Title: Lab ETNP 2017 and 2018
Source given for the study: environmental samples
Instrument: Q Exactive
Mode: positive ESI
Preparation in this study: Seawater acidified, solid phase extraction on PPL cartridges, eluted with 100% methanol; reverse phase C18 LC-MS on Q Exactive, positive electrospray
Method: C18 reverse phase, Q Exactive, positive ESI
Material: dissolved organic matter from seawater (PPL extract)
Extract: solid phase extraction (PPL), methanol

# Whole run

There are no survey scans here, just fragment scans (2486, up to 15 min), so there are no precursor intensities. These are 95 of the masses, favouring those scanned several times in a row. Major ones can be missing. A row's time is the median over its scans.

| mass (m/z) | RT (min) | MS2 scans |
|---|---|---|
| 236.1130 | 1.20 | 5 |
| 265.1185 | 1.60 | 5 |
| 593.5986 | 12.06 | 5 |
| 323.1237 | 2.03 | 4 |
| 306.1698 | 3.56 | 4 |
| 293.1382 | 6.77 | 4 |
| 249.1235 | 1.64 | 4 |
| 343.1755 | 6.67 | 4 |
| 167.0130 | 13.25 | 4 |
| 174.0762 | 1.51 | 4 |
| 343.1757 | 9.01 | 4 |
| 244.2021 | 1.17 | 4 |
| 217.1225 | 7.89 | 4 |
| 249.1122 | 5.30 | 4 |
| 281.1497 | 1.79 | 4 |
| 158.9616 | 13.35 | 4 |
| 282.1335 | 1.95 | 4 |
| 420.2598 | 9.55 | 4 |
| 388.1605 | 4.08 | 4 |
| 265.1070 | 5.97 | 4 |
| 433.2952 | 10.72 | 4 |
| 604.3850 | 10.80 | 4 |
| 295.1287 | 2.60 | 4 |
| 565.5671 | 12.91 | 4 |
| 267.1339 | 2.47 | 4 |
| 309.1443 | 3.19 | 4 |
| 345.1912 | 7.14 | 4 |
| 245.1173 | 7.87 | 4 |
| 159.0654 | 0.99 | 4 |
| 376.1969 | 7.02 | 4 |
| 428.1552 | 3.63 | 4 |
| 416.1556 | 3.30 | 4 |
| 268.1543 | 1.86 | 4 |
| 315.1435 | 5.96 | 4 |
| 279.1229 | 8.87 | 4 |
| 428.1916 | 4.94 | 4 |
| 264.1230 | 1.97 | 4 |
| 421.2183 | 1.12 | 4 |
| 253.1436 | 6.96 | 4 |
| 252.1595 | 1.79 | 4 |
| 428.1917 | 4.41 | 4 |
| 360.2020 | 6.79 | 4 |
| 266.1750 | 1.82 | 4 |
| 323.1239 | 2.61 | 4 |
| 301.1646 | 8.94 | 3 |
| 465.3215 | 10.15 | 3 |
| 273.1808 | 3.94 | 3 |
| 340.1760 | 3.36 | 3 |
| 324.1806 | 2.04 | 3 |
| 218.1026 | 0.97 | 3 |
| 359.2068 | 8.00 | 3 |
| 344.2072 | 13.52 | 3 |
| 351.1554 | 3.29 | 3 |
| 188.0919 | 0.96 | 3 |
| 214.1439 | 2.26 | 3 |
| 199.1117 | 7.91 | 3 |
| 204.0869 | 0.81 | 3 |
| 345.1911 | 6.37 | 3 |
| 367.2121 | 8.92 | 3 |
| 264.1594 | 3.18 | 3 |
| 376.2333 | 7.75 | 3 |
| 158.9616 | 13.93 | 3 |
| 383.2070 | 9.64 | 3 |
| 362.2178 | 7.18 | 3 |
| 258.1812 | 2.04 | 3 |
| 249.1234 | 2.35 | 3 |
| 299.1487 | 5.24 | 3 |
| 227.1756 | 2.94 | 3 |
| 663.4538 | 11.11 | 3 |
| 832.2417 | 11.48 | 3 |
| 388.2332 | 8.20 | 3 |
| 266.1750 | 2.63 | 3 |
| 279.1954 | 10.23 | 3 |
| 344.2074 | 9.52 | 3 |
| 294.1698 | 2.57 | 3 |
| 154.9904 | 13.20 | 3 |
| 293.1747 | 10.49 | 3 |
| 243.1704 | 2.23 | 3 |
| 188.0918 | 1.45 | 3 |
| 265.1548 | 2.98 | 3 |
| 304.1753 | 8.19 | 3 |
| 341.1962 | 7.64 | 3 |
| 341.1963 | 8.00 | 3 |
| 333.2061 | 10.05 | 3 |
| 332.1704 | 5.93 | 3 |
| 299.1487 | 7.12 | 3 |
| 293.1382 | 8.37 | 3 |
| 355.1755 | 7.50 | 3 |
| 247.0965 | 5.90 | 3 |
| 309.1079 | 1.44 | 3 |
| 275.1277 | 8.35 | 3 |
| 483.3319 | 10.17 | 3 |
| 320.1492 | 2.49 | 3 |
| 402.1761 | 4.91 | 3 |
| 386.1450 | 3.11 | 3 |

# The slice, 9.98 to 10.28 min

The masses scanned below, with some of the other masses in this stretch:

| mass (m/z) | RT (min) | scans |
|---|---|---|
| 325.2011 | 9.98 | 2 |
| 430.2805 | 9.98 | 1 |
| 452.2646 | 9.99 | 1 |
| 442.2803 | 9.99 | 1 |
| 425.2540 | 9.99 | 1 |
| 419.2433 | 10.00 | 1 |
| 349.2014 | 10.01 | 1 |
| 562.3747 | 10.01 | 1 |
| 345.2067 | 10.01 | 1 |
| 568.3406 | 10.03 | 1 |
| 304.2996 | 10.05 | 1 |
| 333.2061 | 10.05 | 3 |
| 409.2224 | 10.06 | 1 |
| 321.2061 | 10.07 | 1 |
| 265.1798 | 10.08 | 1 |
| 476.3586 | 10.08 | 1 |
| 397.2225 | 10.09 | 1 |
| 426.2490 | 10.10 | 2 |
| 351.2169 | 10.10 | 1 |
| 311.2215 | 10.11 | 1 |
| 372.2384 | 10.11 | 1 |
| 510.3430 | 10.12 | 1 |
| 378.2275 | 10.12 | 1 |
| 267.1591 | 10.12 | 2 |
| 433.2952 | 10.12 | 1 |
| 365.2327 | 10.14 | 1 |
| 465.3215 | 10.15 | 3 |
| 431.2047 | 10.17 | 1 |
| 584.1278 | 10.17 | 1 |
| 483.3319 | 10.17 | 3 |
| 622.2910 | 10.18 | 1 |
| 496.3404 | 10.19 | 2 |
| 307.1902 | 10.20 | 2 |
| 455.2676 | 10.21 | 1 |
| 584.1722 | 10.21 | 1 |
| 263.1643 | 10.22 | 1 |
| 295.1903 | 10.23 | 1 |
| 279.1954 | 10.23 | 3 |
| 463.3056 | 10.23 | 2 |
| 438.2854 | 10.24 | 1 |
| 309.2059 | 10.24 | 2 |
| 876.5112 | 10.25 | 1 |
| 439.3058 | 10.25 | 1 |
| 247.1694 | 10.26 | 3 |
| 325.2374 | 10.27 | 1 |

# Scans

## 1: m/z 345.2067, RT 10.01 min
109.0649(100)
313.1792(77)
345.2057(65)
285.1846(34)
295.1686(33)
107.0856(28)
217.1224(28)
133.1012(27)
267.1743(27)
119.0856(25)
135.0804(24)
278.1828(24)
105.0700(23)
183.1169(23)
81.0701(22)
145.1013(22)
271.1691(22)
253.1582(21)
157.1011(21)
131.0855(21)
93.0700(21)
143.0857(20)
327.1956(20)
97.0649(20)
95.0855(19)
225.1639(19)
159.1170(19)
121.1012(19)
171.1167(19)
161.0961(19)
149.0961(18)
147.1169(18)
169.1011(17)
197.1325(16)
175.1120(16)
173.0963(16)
Composition C21H29O4+; not identified further. (p = 1.00).
Peak formulas, by exact mass:
- 345.2057 C21H29O4+ precursor
- 327.1956 C21H27O3+ loss of H2O
- 313.1792 C20H25O3+ loss of CH4O
- 295.1686 C20H23O2+
- 285.1846 C19H25O2+ loss of C2H4O2
- 271.1691 C18H23O2+ loss of C3H6O2
- 267.1743 C19H23O+ loss of C2H6O3
- 253.1582 C18H21O+ loss of C3H8O3
- 225.1639 C17H21+
- 217.1224 C14H17O2+
- 197.1325 C15H17+
- 183.1169 C14H15+
- 175.1120 C12H15O+
- 173.0963 C12H13O+
- 171.1167 C13H15+
- 169.1011 C13H13+
- 161.0961 C11H13O+
- 159.1170 C12H15+
- 157.1011 C12H13+
- 149.0961 C10H13O+
- 147.1169 C11H15+
- 143.0857 C11H11+
- 135.0804 C9H11O+
- 133.1012 C10H13+
- 131.0855 C10H11+
- 121.1012 C9H13+
- 119.0856 C9H11+
- 109.0649 C7H9O+
- 107.0856 C8H11+
- 105.0700 C8H9+
- 97.0649 C6H9O+
- 95.0855 C7H11+
- 93.0700 C7H9+
- 81.0701 C6H9+

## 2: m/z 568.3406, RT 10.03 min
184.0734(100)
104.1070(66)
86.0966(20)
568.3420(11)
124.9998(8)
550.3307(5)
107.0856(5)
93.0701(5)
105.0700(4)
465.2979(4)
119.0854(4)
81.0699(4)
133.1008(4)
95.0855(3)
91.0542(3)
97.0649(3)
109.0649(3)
LPC 22:6, C30H50NO7P, [M+H]+; lysophosphatidylcholine by its class-specific fragments. Double-bond position and branching are not determined.
Peak formulas, by exact mass:
- 568.3420 C30H51NO7P+ precursor
- 550.3307 C30H49NO6P+ loss of H2O
- 465.2979 C23H46O7P+
- 184.0734 C5H15NO4P+
- 124.9998 C2H6O4P+
- 107.0856 C8H11+
- 105.0700 C8H9+
- 104.1070 C5H14NO+
- 93.0701 C7H9+
- 86.0966 C5H12N+

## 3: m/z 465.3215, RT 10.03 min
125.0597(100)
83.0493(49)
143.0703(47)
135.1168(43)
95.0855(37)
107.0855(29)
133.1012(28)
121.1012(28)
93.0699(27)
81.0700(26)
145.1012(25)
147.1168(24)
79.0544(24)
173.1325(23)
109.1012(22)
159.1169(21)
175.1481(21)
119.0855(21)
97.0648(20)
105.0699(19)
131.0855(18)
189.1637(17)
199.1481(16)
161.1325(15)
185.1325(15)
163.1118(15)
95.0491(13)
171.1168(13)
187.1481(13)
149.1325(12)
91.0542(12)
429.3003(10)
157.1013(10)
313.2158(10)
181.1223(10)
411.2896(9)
Composition C27H45O6+; not identified further. (p = 1.00).
Peak formulas, by exact mass:
- 429.3003 C27H41O4+ loss of 2 H2O
- 411.2896 C27H39O3+ loss of 3 H2O
- 199.1481 C15H19+
- 189.1637 C14H21+
- 187.1481 C14H19+
- 185.1325 C14H17+
- 181.1223 C11H17O2+
- 175.1481 C13H19+
- 173.1325 C13H17+
- 171.1168 C13H15+
- 163.1118 C11H15O+
- 161.1325 C12H17+
- 159.1169 C12H15+
- 157.1013 C12H13+
- 149.1325 C11H17+
- 147.1168 C11H15+
- 143.0703 C7H11O3+
- 135.1168 C10H15+
- 133.1012 C10H13+
- 131.0855 C10H11+
- 125.0597 C7H9O2+
- 121.1012 C9H13+
- 119.0855 C9H11+
- 109.1012 C8H13+
- 107.0855 C8H11+
- 105.0699 C8H9+
- 97.0648 C6H9O+
- 95.0855 C7H11+
- 95.0491 C6H7O+
- 93.0699 C7H9+
- 91.0542 C7H7+
- 83.0493 C5H7O+
- 81.0700 C6H9+
- 79.0544 C6H7+

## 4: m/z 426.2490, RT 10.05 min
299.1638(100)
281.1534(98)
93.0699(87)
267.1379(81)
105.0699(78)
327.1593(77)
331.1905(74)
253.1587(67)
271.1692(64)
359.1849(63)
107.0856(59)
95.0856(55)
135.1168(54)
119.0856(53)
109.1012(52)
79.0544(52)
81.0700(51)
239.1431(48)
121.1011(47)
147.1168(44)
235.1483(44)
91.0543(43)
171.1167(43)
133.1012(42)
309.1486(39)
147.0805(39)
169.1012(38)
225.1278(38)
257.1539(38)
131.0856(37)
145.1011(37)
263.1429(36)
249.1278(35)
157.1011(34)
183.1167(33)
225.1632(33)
Ion C22H36NO7+, likely [M+NH4]+ of C22H32O7; structure open. (p = 0.99).
Peak formulas, by exact mass:
- 359.1849 C21H27O5+
- 331.1905 C20H27O4+
- 327.1593 C20H23O4+
- 309.1486 C20H21O3+
- 299.1638 C19H23O3+
- 281.1534 C19H21O2+
- 263.1429 C19H19O+
- 225.1632 C17H21+
- 225.1278 C16H17O+
- 183.1167 C14H15+
- 171.1167 C13H15+
- 169.1012 C13H13+
- 157.1011 C12H13+
- 147.1168 C11H15+
- 147.0805 C10H11O+
- 135.1168 C10H15+
- 133.1012 C10H13+
- 131.0856 C10H11+
- 121.1011 C9H13+
- 119.0856 C9H11+
- 109.1012 C8H13+
- 107.0856 C8H11+
- 105.0699 C8H9+
- 95.0856 C7H11+
- 93.0699 C7H9+
- 91.0543 C7H7+
- 81.0700 C6H9+
- 79.0544 C6H7+

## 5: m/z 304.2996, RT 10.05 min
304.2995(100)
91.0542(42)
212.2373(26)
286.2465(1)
[M]+ of C21H38N: Benzododecinium, CCCCCCCCCCCC[N+](C)(C)Cc1ccccc1, or an isomer much like it. (p = 0.97). Class: Benzene and substituted derivatives.
Peak formulas, by exact mass:
- 304.2995 C21H38N+ precursor
- 212.2373 C14H30N+ loss of C7H8
- 91.0542 C7H7+

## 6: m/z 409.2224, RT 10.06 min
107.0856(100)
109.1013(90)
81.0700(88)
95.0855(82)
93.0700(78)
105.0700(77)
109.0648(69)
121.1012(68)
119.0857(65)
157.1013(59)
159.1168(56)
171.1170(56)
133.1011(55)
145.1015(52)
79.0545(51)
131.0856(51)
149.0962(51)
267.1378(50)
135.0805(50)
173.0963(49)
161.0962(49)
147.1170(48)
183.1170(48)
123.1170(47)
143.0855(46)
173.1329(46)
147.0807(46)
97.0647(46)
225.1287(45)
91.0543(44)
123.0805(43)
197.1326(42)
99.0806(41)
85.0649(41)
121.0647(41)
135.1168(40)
Appears at about the same time as scan 4, and the two masses fit one molecule, C22H32O7, as [M+NH4]+ there and [M+H]+ here. The ion is then C22H33O7+.
Peak formulas, by exact mass:
- 197.1326 C15H17+
- 183.1170 C14H15+
- 173.1329 C13H17+
- 173.0963 C12H13O+
- 171.1170 C13H15+
- 161.0962 C11H13O+
- 159.1168 C12H15+
- 157.1013 C12H13+
- 149.0962 C10H13O+
- 147.1170 C11H15+
- 147.0807 C10H11O+
- 143.0855 C11H11+
- 135.1168 C10H15+
- 135.0805 C9H11O+
- 133.1011 C10H13+
- 131.0856 C10H11+
- 123.1170 C9H15+
- 123.0805 C8H11O+
- 121.1012 C9H13+
- 121.0647 C8H9O+
- 119.0857 C9H11+
- 109.1013 C8H13+
- 109.0648 C7H9O+
- 107.0856 C8H11+
- 105.0700 C8H9+
- 99.0806 C6H11O+
- 97.0647 C6H9O+
- 95.0855 C7H11+
- 93.0700 C7H9+
- 91.0543 C7H7+
- 85.0649 C5H9O+
- 81.0700 C6H9+
- 79.0545 C6H7+

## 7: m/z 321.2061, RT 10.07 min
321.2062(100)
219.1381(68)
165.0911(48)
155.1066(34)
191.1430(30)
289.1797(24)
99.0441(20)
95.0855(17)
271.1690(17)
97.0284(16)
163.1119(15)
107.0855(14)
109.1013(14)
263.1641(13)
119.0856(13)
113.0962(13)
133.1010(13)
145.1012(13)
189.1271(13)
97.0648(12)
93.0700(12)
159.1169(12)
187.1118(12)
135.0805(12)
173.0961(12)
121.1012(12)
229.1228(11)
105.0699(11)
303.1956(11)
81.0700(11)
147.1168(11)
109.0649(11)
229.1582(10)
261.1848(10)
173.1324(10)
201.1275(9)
Ion C19H29O4+, likely [M+H]+ of C19H28O4; structure open. (p = 0.84).
Peak formulas, by exact mass:
- 321.2062 C19H29O4+ precursor
- 303.1956 C19H27O3+ loss of H2O
- 289.1797 C18H25O3+ loss of CH4O
- 271.1690 C18H23O2+
- 263.1641 C16H23O3+ loss of C3H6O
- 261.1848 C17H25O2+ loss of C2H4O2
- 229.1582 C16H21O+ loss of C3H8O3
- 219.1381 C14H19O2+
- 201.1275 C14H17O+
- 191.1430 C13H19O+
- 189.1271 C13H17O+
- 187.1118 C13H15O+
- 173.1324 C13H17+
- 173.0961 C12H13O+
- 165.0911 C10H13O2+
- 163.1119 C11H15O+
- 159.1169 C12H15+
- 155.1066 C9H15O2+
- 147.1168 C11H15+
- 135.0805 C9H11O+
- 133.1010 C10H13+
- 121.1012 C9H13+
- 119.0856 C9H11+
- 113.0962 C7H13O+
- 109.1013 C8H13+
- 109.0649 C7H9O+
- 107.0855 C8H11+
- 105.0699 C8H9+
- 99.0441 C5H7O2+
- 97.0648 C6H9O+
- 97.0284 C5H5O2+
- 95.0855 C7H11+
- 93.0700 C7H9+
- 81.0700 C6H9+

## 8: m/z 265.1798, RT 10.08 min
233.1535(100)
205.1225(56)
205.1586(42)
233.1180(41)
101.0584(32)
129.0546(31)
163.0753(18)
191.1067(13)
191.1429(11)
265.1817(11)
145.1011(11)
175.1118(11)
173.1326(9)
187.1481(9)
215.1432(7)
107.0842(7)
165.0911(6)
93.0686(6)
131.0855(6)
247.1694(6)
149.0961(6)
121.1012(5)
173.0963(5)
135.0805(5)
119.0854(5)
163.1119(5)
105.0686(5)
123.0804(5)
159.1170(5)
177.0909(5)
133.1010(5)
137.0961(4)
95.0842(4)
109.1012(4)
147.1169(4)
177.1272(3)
Composition C16H25O3+; not identified further. (p = 1.00).
Peak formulas, by exact mass:
- 265.1817 C16H25O3+ precursor
- 247.1694 C16H23O2+ loss of H2O
- 233.1535 C15H21O2+ loss of CH4O
- 215.1432 C15H19O+
- 205.1586 C14H21O+ loss of C2H4O2
- 205.1225 C13H17O2+ loss of C3H8O
- 191.1429 C13H19O+ loss of C3H6O2
- 191.1067 C12H15O2+ loss of C4H10O
- 187.1481 C14H19+ loss of C2H6O3
- 177.0909 C11H13O2+ loss of C5H12O
- 175.1118 C12H15O+ loss of C4H10O2
- 173.1326 C13H17+ loss of C3H8O3
- 165.0911 C10H13O2+
- 163.1119 C11H15O+
- 163.0753 C10H11O2+
- 159.1170 C12H15+
- 149.0961 C10H13O+
- 137.0961 C9H13O+
- 135.0805 C9H11O+
- 133.1010 C10H13+
- 131.0855 C10H11+
- 129.0546 C6H9O3+
- 123.0804 C8H11O+
- 121.1012 C9H13+
- 119.0854 C9H11+

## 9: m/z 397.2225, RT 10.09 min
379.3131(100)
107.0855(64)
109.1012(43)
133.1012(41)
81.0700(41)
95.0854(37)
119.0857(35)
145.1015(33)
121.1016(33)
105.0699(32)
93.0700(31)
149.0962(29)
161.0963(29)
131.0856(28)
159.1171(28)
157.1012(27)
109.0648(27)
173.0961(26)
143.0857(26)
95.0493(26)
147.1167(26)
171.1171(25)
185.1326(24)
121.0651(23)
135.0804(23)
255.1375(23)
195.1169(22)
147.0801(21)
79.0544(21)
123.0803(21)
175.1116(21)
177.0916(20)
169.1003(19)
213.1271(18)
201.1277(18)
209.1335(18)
Ion C21H33O7+, likely [M+H]+ of C21H32O7; structure open. (p = 0.86).
Peak formulas, by exact mass:
- 213.1271 C15H17O+
- 209.1335 C16H17+
- 201.1277 C14H17O+
- 195.1169 C15H15+
- 185.1326 C14H17+
- 177.0916 C11H13O2+
- 175.1116 C12H15O+
- 173.0961 C12H13O+
- 171.1171 C13H15+
- 169.1003 C13H13+
- 161.0963 C11H13O+
- 159.1171 C12H15+
- 157.1012 C12H13+
- 149.0962 C10H13O+
- 147.1167 C11H15+
- 147.0801 C10H11O+
- 143.0857 C11H11+
- 135.0804 C9H11O+
- 133.1012 C10H13+
- 131.0856 C10H11+
- 123.0803 C8H11O+
- 121.1016 C9H13+
- 121.0651 C8H9O+
- 119.0857 C9H11+
- 109.1012 C8H13+
- 109.0648 C7H9O+
- 107.0855 C8H11+
- 105.0699 C8H9+
- 95.0854 C7H11+
- 95.0493 C6H7O+
- 93.0700 C7H9+
- 81.0700 C6H9+
- 79.0544 C6H7+

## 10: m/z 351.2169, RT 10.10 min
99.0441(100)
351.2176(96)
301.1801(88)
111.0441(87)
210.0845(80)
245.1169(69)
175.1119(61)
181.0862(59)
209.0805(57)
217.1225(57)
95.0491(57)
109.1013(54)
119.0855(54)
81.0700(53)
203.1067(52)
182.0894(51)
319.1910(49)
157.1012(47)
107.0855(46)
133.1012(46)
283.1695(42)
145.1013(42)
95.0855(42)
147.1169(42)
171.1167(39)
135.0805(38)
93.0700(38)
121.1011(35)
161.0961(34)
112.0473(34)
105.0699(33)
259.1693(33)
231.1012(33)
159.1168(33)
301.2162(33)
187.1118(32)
Composition C20H31O5+; not identified further. (p = 1.00).
Peak formulas, by exact mass:
- 351.2176 C20H31O5+ precursor
- 319.1910 C19H27O4+ loss of CH4O
- 301.1801 C19H25O3+
- 283.1695 C19H23O2+
- 259.1693 C17H23O2+ loss of C3H8O3
- 217.1225 C14H17O2+
- 209.0805 C11H13O4+
- 203.1067 C13H15O2+
- 187.1118 C13H15O+
- 181.0862 C10H13O3+
- 175.1119 C12H15O+
- 171.1167 C13H15+
- 161.0961 C11H13O+
- 159.1168 C12H15+
- 157.1012 C12H13+
- 147.1169 C11H15+
- 135.0805 C9H11O+
- 133.1012 C10H13+
- 121.1011 C9H13+
- 119.0855 C9H11+
- 111.0441 C6H7O2+
- 109.1013 C8H13+
- 107.0855 C8H11+
- 105.0699 C8H9+
- 99.0441 C5H7O2+
- 95.0855 C7H11+
- 95.0491 C6H7O+
- 93.0700 C7H9+
- 81.0700 C6H9+

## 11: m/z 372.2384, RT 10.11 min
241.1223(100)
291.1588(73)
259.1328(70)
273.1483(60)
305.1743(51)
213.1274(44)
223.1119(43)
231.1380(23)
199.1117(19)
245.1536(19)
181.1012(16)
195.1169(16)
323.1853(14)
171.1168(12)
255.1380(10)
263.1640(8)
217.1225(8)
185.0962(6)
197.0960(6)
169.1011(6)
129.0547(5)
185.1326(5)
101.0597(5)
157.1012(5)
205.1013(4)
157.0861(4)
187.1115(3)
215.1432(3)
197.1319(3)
Ion C19H34NO6+, likely [M+NH4]+ of C19H30O6; structure open. (p = 0.97).
Peak formulas, by exact mass:
- 323.1853 C18H27O5+
- 305.1743 C18H25O4+
- 291.1588 C17H23O4+
- 273.1483 C17H21O3+
- 263.1640 C16H23O3+
- 259.1328 C16H19O3+
- 255.1380 C17H19O2+
- 245.1536 C16H21O2+
- 241.1223 C16H17O2+
- 199.1117 C14H15O+
- 197.0960 C14H13O+
- 195.1169 C15H15+
- 185.1326 C14H17+
- 185.0962 C13H13O+
- 181.1012 C14H13+
- 171.1168 C13H15+
- 169.1011 C13H13+
- 157.1012 C12H13+
- 129.0547 C6H9O3+
- 101.0597 C5H9O2+

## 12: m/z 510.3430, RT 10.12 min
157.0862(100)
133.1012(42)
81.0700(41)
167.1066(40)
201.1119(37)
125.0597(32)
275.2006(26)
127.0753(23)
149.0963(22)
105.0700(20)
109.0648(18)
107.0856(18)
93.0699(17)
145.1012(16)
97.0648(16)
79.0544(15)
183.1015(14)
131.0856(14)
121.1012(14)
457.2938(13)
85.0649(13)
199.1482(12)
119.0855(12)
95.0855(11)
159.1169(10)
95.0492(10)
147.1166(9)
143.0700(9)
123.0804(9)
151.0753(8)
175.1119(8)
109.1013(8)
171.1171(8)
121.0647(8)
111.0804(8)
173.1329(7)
Ion C28H48NO7+, likely [M+NH4]+ of C28H44O7; structure open. (p = 0.98).
Peak formulas, by exact mass:
- 457.2938 C28H41O5+ loss of 2 H2O + NH3
- 275.2006 C18H27O2+
- 201.1119 C10H17O4+
- 199.1482 C15H19+
- 183.1015 C10H15O3+
- 175.1119 C12H15O+
- 173.1329 C13H17+
- 171.1171 C13H15+
- 167.1066 C10H15O2+
- 159.1169 C12H15+
- 157.0862 C8H13O3+
- 151.0753 C9H11O2+
- 149.0963 C10H13O+
- 147.1166 C11H15+
- 143.0700 C7H11O3+
- 133.1012 C10H13+
- 131.0856 C10H11+
- 127.0753 C7H11O2+
- 125.0597 C7H9O2+
- 123.0804 C8H11O+
- 121.1012 C9H13+
- 121.0647 C8H9O+
- 119.0855 C9H11+
- 111.0804 C7H11O+
- 109.1013 C8H13+
- 109.0648 C7H9O+
- 107.0856 C8H11+
- 105.0700 C8H9+
- 97.0648 C6H9O+
- 95.0855 C7H11+
- 95.0492 C6H7O+
- 93.0699 C7H9+
- 85.0649 C5H9O+
- 81.0700 C6H9+
- 79.0544 C6H7+

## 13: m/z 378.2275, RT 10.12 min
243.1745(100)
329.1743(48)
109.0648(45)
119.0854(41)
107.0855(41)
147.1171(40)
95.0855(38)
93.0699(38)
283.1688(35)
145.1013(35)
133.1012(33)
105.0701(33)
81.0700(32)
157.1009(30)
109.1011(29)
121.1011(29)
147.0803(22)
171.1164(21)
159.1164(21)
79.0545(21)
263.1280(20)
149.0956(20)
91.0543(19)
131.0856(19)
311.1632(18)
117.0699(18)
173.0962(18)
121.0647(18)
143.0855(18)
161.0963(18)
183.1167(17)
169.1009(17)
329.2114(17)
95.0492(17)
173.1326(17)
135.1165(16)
Ion C21H32NO5+, likely [M+NH4]+ of C21H28O5; structure open. (p = 0.95).
Peak formulas, by exact mass:
- 329.1743 C20H25O4+
- 311.1632 C20H23O3+
- 283.1688 C19H23O2+
- 263.1280 C15H19O4+
- 243.1745 C17H23O+
- 183.1167 C14H15+
- 173.1326 C13H17+
- 173.0962 C12H13O+
- 171.1164 C13H15+
- 169.1009 C13H13+
- 161.0963 C11H13O+
- 159.1164 C12H15+
- 157.1009 C12H13+
- 149.0956 C10H13O+
- 147.1171 C11H15+
- 147.0803 C10H11O+
- 143.0855 C11H11+
- 135.1165 C10H15+
- 133.1012 C10H13+
- 131.0856 C10H11+
- 121.1011 C9H13+
- 121.0647 C8H9O+
- 119.0854 C9H11+
- 117.0699 C9H9+
- 109.1011 C8H13+
- 109.0648 C7H9O+
- 107.0855 C8H11+
- 105.0701 C8H9+
- 95.0855 C7H11+
- 95.0492 C6H7O+
- 93.0699 C7H9+
- 91.0543 C7H7+
- 81.0700 C6H9+
- 79.0545 C6H7+

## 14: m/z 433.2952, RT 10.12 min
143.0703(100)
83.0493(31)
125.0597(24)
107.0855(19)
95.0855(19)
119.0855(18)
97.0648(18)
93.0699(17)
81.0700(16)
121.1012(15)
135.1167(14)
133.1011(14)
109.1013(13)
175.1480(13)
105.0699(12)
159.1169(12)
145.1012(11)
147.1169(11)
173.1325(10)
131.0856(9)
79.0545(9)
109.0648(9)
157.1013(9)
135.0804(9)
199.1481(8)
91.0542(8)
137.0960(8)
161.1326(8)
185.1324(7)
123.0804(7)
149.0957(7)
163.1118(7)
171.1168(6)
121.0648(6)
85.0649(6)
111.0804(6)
Composition C26H41O5+; not identified further. (p = 1.00).
Peak formulas, by exact mass:
- 199.1481 C15H19+
- 185.1324 C14H17+
- 175.1480 C13H19+
- 173.1325 C13H17+
- 171.1168 C13H15+
- 163.1118 C11H15O+
- 161.1326 C12H17+
- 159.1169 C12H15+
- 157.1013 C12H13+
- 149.0957 C10H13O+
- 147.1169 C11H15+
- 143.0703 C7H11O3+
- 137.0960 C9H13O+
- 135.1167 C10H15+
- 135.0804 C9H11O+
- 133.1011 C10H13+
- 131.0856 C10H11+
- 125.0597 C7H9O2+
- 123.0804 C8H11O+
- 121.1012 C9H13+
- 121.0648 C8H9O+
- 119.0855 C9H11+
- 111.0804 C7H11O+
- 109.1013 C8H13+
- 109.0648 C7H9O+
- 107.0855 C8H11+
- 105.0699 C8H9+
- 97.0648 C6H9O+
- 95.0855 C7H11+
- 93.0699 C7H9+
- 91.0542 C7H7+
- 85.0649 C5H9O+
- 83.0493 C5H7O+
- 81.0700 C6H9+
- 79.0545 C6H7+

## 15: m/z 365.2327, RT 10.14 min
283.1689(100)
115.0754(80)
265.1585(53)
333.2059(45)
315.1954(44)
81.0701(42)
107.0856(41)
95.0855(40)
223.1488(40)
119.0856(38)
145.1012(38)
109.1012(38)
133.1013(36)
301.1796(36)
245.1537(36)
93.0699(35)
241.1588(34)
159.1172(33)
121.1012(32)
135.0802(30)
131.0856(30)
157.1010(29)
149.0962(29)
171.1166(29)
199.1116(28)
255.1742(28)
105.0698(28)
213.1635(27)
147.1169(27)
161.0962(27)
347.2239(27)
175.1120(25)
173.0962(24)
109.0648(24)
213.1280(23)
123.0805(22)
Composition C21H33O5+; not identified further. (p = 1.00).
Peak formulas, by exact mass:
- 333.2059 C20H29O4+ loss of CH4O
- 315.1954 C20H27O3+
- 301.1796 C19H25O3+
- 283.1689 C19H23O2+
- 265.1585 C19H21O+
- 255.1742 C18H23O+
- 245.1537 C16H21O2+
- 213.1635 C16H21+
- 199.1116 C14H15O+
- 175.1120 C12H15O+
- 173.0962 C12H13O+
- 171.1166 C13H15+
- 161.0962 C11H13O+
- 159.1172 C12H15+
- 157.1010 C12H13+
- 149.0962 C10H13O+
- 147.1169 C11H15+
- 135.0802 C9H11O+
- 133.1013 C10H13+
- 131.0856 C10H11+
- 123.0805 C8H11O+
- 121.1012 C9H13+
- 119.0856 C9H11+
- 115.0754 C6H11O2+
- 109.1012 C8H13+
- 109.0648 C7H9O+
- 107.0856 C8H11+
- 105.0698 C8H9+
- 95.0855 C7H11+
- 93.0699 C7H9+
- 81.0701 C6H9+

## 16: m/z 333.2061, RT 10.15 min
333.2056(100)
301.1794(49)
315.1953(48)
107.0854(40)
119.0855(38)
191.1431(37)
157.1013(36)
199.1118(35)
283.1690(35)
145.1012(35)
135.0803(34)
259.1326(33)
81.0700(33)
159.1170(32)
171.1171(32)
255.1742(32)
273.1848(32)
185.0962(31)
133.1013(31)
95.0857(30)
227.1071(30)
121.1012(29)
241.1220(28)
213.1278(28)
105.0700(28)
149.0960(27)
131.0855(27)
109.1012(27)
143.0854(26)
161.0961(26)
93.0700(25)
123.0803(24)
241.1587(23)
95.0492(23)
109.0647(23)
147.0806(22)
Composition C20H29O4+; not identified further. (p = 1.00).
Peak formulas, by exact mass:
- 333.2056 C20H29O4+ precursor
- 315.1953 C20H27O3+ loss of H2O
- 301.1794 C19H25O3+ loss of CH4O
- 283.1690 C19H23O2+
- 273.1848 C18H25O2+ loss of C2H4O2
- 259.1326 C16H19O3+ loss of C4H10O
- 255.1742 C18H23O+ loss of C2H6O3
- 241.1587 C17H21O+ loss of C3H8O3
- 213.1278 C15H17O+
- 199.1118 C14H15O+
- 191.1431 C13H19O+
- 185.0962 C13H13O+
- 171.1171 C13H15+
- 161.0961 C11H13O+
- 159.1170 C12H15+
- 157.1013 C12H13+
- 149.0960 C10H13O+
- 147.0806 C10H11O+
- 143.0854 C11H11+
- 135.0803 C9H11O+
- 133.1013 C10H13+
- 131.0855 C10H11+
- 123.0803 C8H11O+
- 121.1012 C9H13+
- 119.0855 C9H11+
- 109.1012 C8H13+
- 109.0647 C7H9O+
- 107.0854 C8H11+
- 105.0700 C8H9+
- 95.0857 C7H11+
- 95.0492 C6H7O+
- 93.0700 C7H9+
- 81.0700 C6H9+

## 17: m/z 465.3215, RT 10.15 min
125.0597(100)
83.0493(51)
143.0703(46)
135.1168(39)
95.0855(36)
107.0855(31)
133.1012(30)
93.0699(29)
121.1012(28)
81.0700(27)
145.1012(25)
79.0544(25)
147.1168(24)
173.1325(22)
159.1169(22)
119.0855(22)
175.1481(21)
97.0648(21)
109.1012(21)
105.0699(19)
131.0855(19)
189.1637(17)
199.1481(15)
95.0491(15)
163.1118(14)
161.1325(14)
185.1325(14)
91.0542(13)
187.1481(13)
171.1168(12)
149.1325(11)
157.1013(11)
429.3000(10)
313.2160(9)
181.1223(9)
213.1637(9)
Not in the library, but it fragments like Methyl Deoxycholate (COC(=O)CCC(C)C1CCC2C3CCC4CC(O)CCC4(C)C3CC(O)C12C) offset by +58.0055 = +C2H2O2. That gives C27H44O6 ([M+H]+). The formula is firmer than the structure.
Peak formulas, by exact mass:
- 187.1481 C14H19+
- 185.1325 C14H17+
- 181.1223 C11H17O2+
- 175.1481 C13H19+
- 173.1325 C13H17+
- 171.1168 C13H15+
- 161.1325 C12H17+
- 159.1169 C12H15+
- 157.1013 C12H13+
- 149.1325 C11H17+
- 147.1168 C11H15+
- 135.1168 C10H15+
- 133.1012 C10H13+
- 131.0855 C10H11+
- 125.0597 C7H9O2+
- 121.1012 C9H13+
- 119.0855 C9H11+
- 109.1012 C8H13+
- 107.0855 C8H11+
- 105.0699 C8H9+
- 95.0855 C7H11+
- 95.0491 C6H7O+
- 93.0699 C7H9+
- 91.0542 C7H7+
- 81.0700 C6H9+
- 79.0544 C6H7+

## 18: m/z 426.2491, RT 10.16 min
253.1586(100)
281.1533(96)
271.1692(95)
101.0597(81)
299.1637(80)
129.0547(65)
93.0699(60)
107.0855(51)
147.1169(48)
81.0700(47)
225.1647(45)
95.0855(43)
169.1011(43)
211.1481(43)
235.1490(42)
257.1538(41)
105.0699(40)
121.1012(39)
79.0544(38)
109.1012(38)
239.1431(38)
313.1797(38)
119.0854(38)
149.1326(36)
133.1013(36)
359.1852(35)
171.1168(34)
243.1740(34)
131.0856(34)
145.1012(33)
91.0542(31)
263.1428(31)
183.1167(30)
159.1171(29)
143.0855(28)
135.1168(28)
Ion C22H36NO7+, likely [M+NH4]+ of C22H32O7; structure open. (p = 0.98).
Peak formulas, by exact mass:
- 359.1852 C21H27O5+
- 313.1797 C20H25O3+
- 299.1637 C19H23O3+
- 281.1533 C19H21O2+
- 263.1428 C19H19O+
- 243.1740 C17H23O+
- 225.1647 C17H21+
- 211.1481 C16H19+
- 183.1167 C14H15+
- 171.1168 C13H15+
- 169.1011 C13H13+
- 159.1171 C12H15+
- 149.1326 C11H17+
- 147.1169 C11H15+
- 143.0855 C11H11+
- 135.1168 C10H15+
- 133.1013 C10H13+
- 131.0856 C10H11+
- 129.0547 C6H9O3+
- 121.1012 C9H13+
- 119.0854 C9H11+
- 109.1012 C8H13+
- 107.0855 C8H11+
- 105.0699 C8H9+
- 101.0597 C5H9O2+
- 95.0855 C7H11+
- 93.0699 C7H9+
- 91.0542 C7H7+
- 81.0700 C6H9+
- 79.0544 C6H7+

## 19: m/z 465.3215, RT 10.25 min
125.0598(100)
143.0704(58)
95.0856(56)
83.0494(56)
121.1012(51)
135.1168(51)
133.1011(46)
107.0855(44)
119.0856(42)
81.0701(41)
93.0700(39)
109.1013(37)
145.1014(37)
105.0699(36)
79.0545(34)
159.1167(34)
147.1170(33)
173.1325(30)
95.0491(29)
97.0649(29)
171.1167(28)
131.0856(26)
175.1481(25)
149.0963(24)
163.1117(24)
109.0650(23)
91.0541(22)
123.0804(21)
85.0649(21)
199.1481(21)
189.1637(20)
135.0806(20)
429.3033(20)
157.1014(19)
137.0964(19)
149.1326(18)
Composition C27H45O6+; not identified further. (p = 1.00).
Peak formulas, by exact mass:
- 199.1481 C15H19+
- 189.1637 C14H21+
- 175.1481 C13H19+
- 173.1325 C13H17+
- 171.1167 C13H15+
- 163.1117 C11H15O+
- 159.1167 C12H15+
- 157.1014 C12H13+
- 149.1326 C11H17+
- 149.0963 C10H13O+
- 147.1170 C11H15+
- 143.0704 C7H11O3+
- 137.0964 C9H13O+
- 135.1168 C10H15+
- 135.0806 C9H11O+
- 133.1011 C10H13+
- 131.0856 C10H11+
- 125.0598 C7H9O2+
- 123.0804 C8H11O+
- 121.1012 C9H13+
- 119.0856 C9H11+
- 109.1013 C8H13+
- 109.0650 C7H9O+
- 107.0855 C8H11+
- 105.0699 C8H9+
- 97.0649 C6H9O+
- 95.0856 C7H11+
- 95.0491 C6H7O+
- 93.0700 C7H9+
- 91.0541 C7H7+
- 85.0649 C5H9O+
- 83.0494 C5H7O+
- 81.0701 C6H9+
- 79.0545 C6H7+

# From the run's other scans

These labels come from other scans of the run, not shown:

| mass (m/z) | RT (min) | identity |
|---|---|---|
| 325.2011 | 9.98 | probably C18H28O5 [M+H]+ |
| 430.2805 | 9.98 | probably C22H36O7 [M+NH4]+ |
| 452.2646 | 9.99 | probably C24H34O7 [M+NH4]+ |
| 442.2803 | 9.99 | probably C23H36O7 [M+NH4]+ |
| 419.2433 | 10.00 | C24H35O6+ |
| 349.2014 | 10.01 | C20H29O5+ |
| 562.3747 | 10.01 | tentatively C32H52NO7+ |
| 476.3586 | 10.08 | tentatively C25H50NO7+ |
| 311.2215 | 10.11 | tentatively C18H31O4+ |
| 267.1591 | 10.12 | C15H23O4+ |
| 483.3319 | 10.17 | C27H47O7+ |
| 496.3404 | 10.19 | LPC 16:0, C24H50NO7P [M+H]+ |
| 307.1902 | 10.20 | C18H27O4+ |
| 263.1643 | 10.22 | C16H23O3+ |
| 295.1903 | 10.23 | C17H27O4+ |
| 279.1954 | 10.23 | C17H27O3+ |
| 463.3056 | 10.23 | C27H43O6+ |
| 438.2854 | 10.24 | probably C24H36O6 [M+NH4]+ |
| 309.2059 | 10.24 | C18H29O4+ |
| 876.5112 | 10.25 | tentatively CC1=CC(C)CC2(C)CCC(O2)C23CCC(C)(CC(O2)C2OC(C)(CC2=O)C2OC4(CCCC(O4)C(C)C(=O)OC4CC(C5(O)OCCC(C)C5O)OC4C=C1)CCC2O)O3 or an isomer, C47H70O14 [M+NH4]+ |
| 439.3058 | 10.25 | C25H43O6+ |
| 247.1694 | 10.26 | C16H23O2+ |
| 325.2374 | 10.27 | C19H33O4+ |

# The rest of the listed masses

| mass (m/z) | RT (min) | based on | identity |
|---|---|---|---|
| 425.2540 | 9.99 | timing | probably [M+H]+ of the molecule that gives 442.2803 (C23H36O7) |
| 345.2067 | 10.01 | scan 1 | C21H29O4+ |
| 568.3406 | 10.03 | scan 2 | LPC 22:6, C30H50NO7P [M+H]+ |
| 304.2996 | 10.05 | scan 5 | Benzododecinium or an isomer, C21H38N [M]+, usually a lab contaminant |
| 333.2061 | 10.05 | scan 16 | C20H29O4+ |
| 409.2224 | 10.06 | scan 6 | probably C22H32O7 [M+H]+ |
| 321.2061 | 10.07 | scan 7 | probably C19H28O4 [M+H]+ |
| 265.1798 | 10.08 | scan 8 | C16H25O3+ |
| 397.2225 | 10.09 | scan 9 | probably C21H32O7 [M+H]+ |
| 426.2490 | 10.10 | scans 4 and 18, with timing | probably [M+NH4]+ of the molecule that gives 409.2224 (C22H32O7) |
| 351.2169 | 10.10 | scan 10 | C20H31O5+ |
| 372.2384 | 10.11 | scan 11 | probably C19H30O6 [M+NH4]+ |
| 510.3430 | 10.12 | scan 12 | probably C28H44O7 [M+NH4]+ |
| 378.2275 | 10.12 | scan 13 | probably C21H28O5 [M+NH4]+ |
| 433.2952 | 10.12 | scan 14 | C26H41O5+ |
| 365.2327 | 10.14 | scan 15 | C21H33O5+ |
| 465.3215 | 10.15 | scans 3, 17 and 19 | probably C27H44O6 [M+H]+ |
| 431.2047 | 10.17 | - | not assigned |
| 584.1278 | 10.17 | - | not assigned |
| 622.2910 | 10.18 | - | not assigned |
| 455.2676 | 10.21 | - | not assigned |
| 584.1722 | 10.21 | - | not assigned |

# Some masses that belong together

- At 9.99 min, 2 masses probably come from one molecule, C23H36O7: 442.2803 [M+NH4]+ and 425.2540 [M+H]+.
- At 10.06 min, 2 masses probably come from one molecule, C22H32O7: 409.2224 [M+H]+ and 426.2490 [M+NH4]+.